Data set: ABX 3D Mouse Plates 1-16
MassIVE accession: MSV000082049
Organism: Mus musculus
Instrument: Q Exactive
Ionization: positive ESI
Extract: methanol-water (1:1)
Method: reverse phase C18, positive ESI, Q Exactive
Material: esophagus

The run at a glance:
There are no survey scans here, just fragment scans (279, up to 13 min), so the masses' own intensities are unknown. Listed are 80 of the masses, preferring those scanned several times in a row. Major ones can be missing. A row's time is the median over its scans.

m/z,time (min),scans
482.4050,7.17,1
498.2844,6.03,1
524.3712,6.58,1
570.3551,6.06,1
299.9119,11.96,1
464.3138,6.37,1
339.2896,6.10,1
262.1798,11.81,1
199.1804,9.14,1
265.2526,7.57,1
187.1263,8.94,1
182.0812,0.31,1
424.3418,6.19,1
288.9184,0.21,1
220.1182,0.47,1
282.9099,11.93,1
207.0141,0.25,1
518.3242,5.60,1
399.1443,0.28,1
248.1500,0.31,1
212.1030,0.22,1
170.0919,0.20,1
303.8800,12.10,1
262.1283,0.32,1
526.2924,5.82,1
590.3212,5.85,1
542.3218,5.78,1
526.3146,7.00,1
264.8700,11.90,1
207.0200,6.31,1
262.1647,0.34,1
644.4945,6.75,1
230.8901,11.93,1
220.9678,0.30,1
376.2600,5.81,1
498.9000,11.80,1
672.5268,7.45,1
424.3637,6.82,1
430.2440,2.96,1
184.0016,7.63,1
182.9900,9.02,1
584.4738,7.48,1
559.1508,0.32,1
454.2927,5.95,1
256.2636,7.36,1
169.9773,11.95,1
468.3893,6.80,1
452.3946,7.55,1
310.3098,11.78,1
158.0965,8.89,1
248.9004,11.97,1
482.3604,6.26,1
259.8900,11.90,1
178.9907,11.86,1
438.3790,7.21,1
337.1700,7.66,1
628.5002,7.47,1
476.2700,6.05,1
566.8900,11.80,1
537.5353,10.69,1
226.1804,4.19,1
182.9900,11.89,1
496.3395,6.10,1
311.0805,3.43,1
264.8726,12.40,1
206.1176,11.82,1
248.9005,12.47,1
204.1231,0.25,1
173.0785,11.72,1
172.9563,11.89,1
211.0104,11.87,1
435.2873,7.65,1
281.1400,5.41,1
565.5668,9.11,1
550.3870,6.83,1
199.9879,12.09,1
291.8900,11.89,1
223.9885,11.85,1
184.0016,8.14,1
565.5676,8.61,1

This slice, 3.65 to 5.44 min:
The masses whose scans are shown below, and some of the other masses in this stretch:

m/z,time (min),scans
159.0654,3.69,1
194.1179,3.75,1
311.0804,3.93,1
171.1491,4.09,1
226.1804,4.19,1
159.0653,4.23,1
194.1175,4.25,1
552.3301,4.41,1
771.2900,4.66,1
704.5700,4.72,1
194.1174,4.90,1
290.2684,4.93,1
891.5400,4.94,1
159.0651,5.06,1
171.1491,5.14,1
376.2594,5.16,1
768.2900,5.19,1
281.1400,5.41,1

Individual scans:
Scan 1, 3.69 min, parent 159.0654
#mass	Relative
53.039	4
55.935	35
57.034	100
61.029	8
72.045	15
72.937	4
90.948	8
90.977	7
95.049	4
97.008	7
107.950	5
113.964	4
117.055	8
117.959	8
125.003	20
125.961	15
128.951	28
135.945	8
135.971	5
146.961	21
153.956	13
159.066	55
Tentative composition C7H11O4+.

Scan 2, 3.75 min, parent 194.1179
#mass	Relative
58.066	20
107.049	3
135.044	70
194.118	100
Tentatively (4-carboxyphenyl)methyl-trimethylazanium, C[N+](C)(C)Cc1ccc(C(=O)O)cc1 (C11H16NO2, [M]+). Confidence 0.58.
Possible structures for C11H16NO2 [M]+ (probability): 58% (4-carboxyphenyl)methyl-trimethylazanium, C[N+](C)(C)Cc1ccc(C(=O)O)cc1 | 6% (3-carboxyphenyl)methyl-trimethylazanium, C[N+](C)(C)Cc1cccc(C(=O)O)c1 | 36% not listed
Assigned peaks: 58.066: C3H8N+ loss of C8H8O2 | 107.049: C7H7O+ loss of C4H9NO | 135.044: C8H7O2+ loss of C3H9N | 194.118: precursor

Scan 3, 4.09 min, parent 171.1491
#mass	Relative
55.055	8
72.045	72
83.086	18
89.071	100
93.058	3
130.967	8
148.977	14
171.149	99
Likely formula C9H18N2O ([M+H]+, ion C9H19N2O+). Confidence 0.90.
Possible structures for C9H18N2O [M+H]+ (probability): 28% 3-Cyclohexyl-1,1-dimethylurea, CN(C)C(=O)NC1CCCCC1 | 72% not listed
Assigned peaks: 55.055: C4H7+ loss of C5H12N2O | 72.045: C3H6NO+ loss of C6H13N | 83.086: C6H11+ loss of C3H8N2O | 89.071: C3H9N2O+ loss of C6H10 | 171.149: precursor

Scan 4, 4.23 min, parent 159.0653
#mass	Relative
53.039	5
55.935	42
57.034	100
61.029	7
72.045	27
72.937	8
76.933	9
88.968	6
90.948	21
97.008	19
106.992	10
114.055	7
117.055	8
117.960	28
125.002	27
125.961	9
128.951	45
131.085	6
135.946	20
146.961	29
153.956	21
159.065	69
Tentative composition C7H11O4+.

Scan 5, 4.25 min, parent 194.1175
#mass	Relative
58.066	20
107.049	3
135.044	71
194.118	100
Tentatively (4-carboxyphenyl)methyl-trimethylazanium, C[N+](C)(C)Cc1ccc(C(=O)O)cc1 (C11H16NO2, [M]+). Confidence 0.58.
Possible structures for C11H16NO2 [M]+ (probability): 58% (4-carboxyphenyl)methyl-trimethylazanium, C[N+](C)(C)Cc1ccc(C(=O)O)cc1 | 6% (3-carboxyphenyl)methyl-trimethylazanium, C[N+](C)(C)Cc1cccc(C(=O)O)c1 | 36% not listed
Assigned peaks: 58.066: C3H8N+ loss of C8H8O2 | 135.044: C8H7O2+ loss of C3H9N | 194.118: precursor

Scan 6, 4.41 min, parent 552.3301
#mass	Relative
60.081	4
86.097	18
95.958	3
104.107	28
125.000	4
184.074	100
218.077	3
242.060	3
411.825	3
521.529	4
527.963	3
Tentatively the lipid LPC 18:2;O2 (C26H50NO9P, [M+H]+). Confidence 0.90.
Assigned peaks: 60.081: C3H10N+ | 86.097: C5H12N+ | 104.107: C5H14NO+ | 184.074: C5H15NO4P+

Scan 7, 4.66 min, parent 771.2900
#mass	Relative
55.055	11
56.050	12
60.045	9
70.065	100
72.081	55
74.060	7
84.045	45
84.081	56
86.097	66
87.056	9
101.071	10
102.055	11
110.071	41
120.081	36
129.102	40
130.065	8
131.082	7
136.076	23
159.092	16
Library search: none. Formula: undetermined. By mass alone: 159.092 C10H11N2+, 136.076 C8H10NO+, 131.082 C5H11N2O2+, 130.065 C9H8N+, 129.102 C6H13N2O+, 120.081 C8H10N+, 110.071 C5H8N3+, 102.055 C4H8NO2+, 101.071 C4H9N2O+, 87.056 C3H7N2O+, 86.097 C5H12N+, 84.081 C5H10N+, 84.045 C4H6NO+, 74.060 C3H8NO+, 72.081 C4H10N+, 70.065 C4H8N+, 60.045 C2H6NO+, 55.055 C4H7+. Often a marker: 159.092 (tryptophan immonium), 136.076 (tyrosine immonium), 120.081 (phenylalanine immonium); isomers are possible.

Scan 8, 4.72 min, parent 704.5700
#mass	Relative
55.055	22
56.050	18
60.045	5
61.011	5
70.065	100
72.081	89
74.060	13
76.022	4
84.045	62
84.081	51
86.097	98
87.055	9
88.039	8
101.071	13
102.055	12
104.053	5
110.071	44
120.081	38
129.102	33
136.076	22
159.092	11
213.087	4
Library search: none. Formula: undetermined. By mass alone: 159.092 C10H11N2+, 136.076 C8H10NO+, 129.102 C6H13N2O+, 120.081 C8H10N+, 110.071 C5H8N3+, 102.055 C4H8NO2+, 101.071 C4H9N2O+, 88.039 C3H6NO2+, 87.055 C3H7N2O+, 86.097 C5H12N+, 84.081 C5H10N+, 84.045 C4H6NO+, 74.060 C3H8NO+, 72.081 C4H10N+, 70.065 C4H8N+, 56.050 C3H6N+, 55.055 C4H7+. Often a marker: 136.076 (tyrosine immonium), 120.081 (phenylalanine immonium), 110.071 (histidine immonium); isomers are possible.

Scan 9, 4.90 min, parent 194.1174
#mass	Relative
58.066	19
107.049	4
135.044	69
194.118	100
Tentatively (4-carboxyphenyl)methyl-trimethylazanium, C[N+](C)(C)Cc1ccc(C(=O)O)cc1 (C11H16NO2, [M]+). Confidence 0.58.
Possible structures for C11H16NO2 [M]+ (probability): 58% (4-carboxyphenyl)methyl-trimethylazanium, C[N+](C)(C)Cc1ccc(C(=O)O)cc1 | 6% (3-carboxyphenyl)methyl-trimethylazanium, C[N+](C)(C)Cc1cccc(C(=O)O)c1 | 36% not listed
Assigned peaks: 58.066: C3H8N+ loss of C8H8O2 | 107.049: C7H7O+ loss of C4H9NO | 135.044: C8H7O2+ loss of C3H9N | 194.118: precursor

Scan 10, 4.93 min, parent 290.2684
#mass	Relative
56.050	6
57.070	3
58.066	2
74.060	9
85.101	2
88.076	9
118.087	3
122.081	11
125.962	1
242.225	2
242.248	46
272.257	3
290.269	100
Likely formula C16H35NO3 ([M+H]+, ion C16H36NO3+). Confidence 0.89.
Possible structures for C16H35NO3 [M+H]+ (probability): 49% N,N-bis(2-hydroxyethyl)dodecan-1-amine oxide, CCCCCCCCCCCC[N+]([O-])(CCO)CCO | 51% not listed
Assigned peaks: 56.050: C3H6N+ | 57.070: C4H9+ | 58.066: C3H8N+ | 74.060: C3H8NO+ | 88.076: C4H10NO+ | 118.087: C5H12NO2+ loss of C11H24O | 122.081: C4H12NO3+ loss of C12H24 | 242.248: C15H32NO+ loss of CH4O2 | 290.269: precursor

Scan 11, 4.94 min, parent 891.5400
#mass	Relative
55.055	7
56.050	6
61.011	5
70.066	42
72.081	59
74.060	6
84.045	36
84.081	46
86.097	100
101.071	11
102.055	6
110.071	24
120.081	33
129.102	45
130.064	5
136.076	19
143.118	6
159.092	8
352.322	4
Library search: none. Formula: undetermined. By mass alone: 159.092 C10H11N2+, 143.118 C7H15N2O+, 136.076 C8H10NO+, 129.102 C6H13N2O+, 120.081 C8H10N+, 110.071 C5H8N3+, 102.055 C4H8NO2+, 101.071 C4H9N2O+, 86.097 C5H12N+, 84.081 C5H10N+, 84.045 C4H6NO+, 74.060 C3H8NO+, 72.081 C4H10N+, 70.066 C4H8N+, 55.055 C4H7+. Often a marker: 136.076 (tyrosine immonium), 120.081 (phenylalanine immonium), 110.071 (histidine immonium); isomers are possible.

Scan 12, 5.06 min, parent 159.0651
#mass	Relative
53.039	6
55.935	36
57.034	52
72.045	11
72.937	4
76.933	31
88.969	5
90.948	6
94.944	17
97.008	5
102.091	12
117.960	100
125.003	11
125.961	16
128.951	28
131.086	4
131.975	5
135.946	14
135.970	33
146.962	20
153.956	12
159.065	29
Likely formula C7H10O4 ([M+H]+, ion C7H11O4+). Some main peaks are unassigned, so the spectrum may be mixed.

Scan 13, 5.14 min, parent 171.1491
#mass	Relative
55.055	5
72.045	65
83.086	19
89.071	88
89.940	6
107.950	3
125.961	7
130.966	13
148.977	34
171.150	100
Likely formula C9H18N2O ([M+H]+, ion C9H19N2O+). Confidence 0.88.
Possible structures for C9H18N2O [M+H]+ (probability): 28% 3-Cyclohexyl-1,1-dimethylurea, CN(C)C(=O)NC1CCCCC1 | 72% not listed
Assigned peaks: 55.055: C4H7+ loss of C5H12N2O | 72.045: C3H6NO+ loss of C6H13N | 83.086: C6H11+ loss of C3H8N2O | 89.071: C3H9N2O+ loss of C6H10 | 171.150: precursor

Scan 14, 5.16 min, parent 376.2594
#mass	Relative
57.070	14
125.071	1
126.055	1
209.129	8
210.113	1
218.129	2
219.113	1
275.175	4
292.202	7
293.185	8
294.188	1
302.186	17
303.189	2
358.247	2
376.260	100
[M+H]+ of C21H33N3O3, probably CC(C)(C)C(=O)Nc1cc(NC(=O)C(C)(C)C)cc(NC(=O)C(C)(C)C)c1. Confidence 0.75. Likely class: Benzene and substituted derivatives.
Possible structures for C21H33N3O3 [M+H]+ (probability): 75% CC(C)(C)C(=O)Nc1cc(NC(=O)C(C)(C)C)cc(NC(=O)C(C)(C)C)c1 | 25% not listed
Assigned peaks: 57.070: C4H9+ from *C(C)(C)C | 126.055: C6H8NO2+ | 209.129: C11H17N2O2+ loss of C10H17NO | 210.113: C11H16NO3+ loss of C10H18N2 | 218.129: C12H16N3O+ loss of C9H18O2 | 219.113: C12H15N2O2+ loss of C9H19NO | 275.175: C16H23N2O2+ from *c1cc(NC(=O)C(C)(C)C)cc(NC(=O)C(C)(C)C)c1 | 292.202: C16H26N3O2+ from *Nc1cc(NC(=O)C(C)(C)C)cc(NC(=O)C(C)(C)C)c1 | 302.186: C17H24N3O2+ loss of C4H10O | 376.260: precursor

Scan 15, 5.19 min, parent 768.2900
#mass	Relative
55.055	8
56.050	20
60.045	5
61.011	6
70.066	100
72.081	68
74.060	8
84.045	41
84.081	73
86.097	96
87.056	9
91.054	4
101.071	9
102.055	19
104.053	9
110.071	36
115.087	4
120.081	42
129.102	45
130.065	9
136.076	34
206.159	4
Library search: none. Formula: undetermined. By mass alone: 136.076 C8H10NO+, 130.065 C9H8N+, 129.102 C6H13N2O+, 120.081 C8H10N+, 110.071 C5H8N3+, 102.055 C4H8NO2+, 101.071 C4H9N2O+, 87.056 C3H7N2O+, 86.097 C5H12N+, 84.081 C5H10N+, 84.045 C4H6NO+, 74.060 C3H8NO+, 72.081 C4H10N+, 70.066 C4H8N+, 56.050 C3H6N+, 55.055 C4H7+. Often a marker: 136.076 (tyrosine immonium), 120.081 (phenylalanine immonium), 110.071 (histidine immonium); isomers are possible.

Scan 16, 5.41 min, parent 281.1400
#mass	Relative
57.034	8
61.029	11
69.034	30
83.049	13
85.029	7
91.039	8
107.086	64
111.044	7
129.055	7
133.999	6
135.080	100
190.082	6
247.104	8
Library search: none. Tentative formulas, best first: C16H17N4O+ 0.38. By mass alone: 135.080 C9H11O+, 129.055 C6H9O3+, 111.044 C6H7O2+, 107.086 C8H11+, 91.039 C3H7O3+, 85.029 C4H5O2+, 83.049 C5H7O+, 69.034 C4H5O+, 61.029 C2H5O2+, 57.034 C3H5O+.

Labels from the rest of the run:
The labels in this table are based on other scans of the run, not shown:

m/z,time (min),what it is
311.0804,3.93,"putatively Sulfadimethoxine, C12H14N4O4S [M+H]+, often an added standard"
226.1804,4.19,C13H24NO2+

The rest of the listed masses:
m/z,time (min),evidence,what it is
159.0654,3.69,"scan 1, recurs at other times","tentatively C7H11O4+ (perhaps background, or a peak's tail)"
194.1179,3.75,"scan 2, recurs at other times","tentatively (4-carboxyphenyl)methyl-trimethylazanium, C11H16NO2 [M]+, usually a lab contaminant (perhaps background, or a peak's tail)"
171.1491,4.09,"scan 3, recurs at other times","probably C9H18N2O [M+H]+ (perhaps background, or a peak's tail)"
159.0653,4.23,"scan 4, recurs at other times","tentatively C7H11O4+ (perhaps background, or a peak's tail)"
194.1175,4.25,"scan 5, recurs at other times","tentatively (4-carboxyphenyl)methyl-trimethylazanium, C11H16NO2 [M]+, usually a lab contaminant (perhaps background, or a peak's tail)"
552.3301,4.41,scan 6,"tentatively LPC 18:2;O2, C26H50NO9P [M+H]+"
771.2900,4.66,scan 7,unknown
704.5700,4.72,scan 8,unknown
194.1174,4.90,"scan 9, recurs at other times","tentatively (4-carboxyphenyl)methyl-trimethylazanium, C11H16NO2 [M]+, usually a lab contaminant (perhaps background, or a peak's tail)"
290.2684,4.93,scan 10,probably C16H35NO3 [M+H]+
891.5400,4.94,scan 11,unknown
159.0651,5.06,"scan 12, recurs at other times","probably C7H10O4 [M+H]+ (the spectrum may be mixed) (perhaps background, or a peak's tail)"
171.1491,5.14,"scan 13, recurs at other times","probably C9H18N2O [M+H]+ (perhaps background, or a peak's tail)"
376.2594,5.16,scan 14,"likely CC(C)(C)C(=O)Nc1cc(NC(=O)C(C)(C)C)cc(NC(=O)C(C)(C)C)c1, C21H33N3O3 [M+H]+, usually a lab contaminant"
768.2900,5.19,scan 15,unknown
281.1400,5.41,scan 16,unknown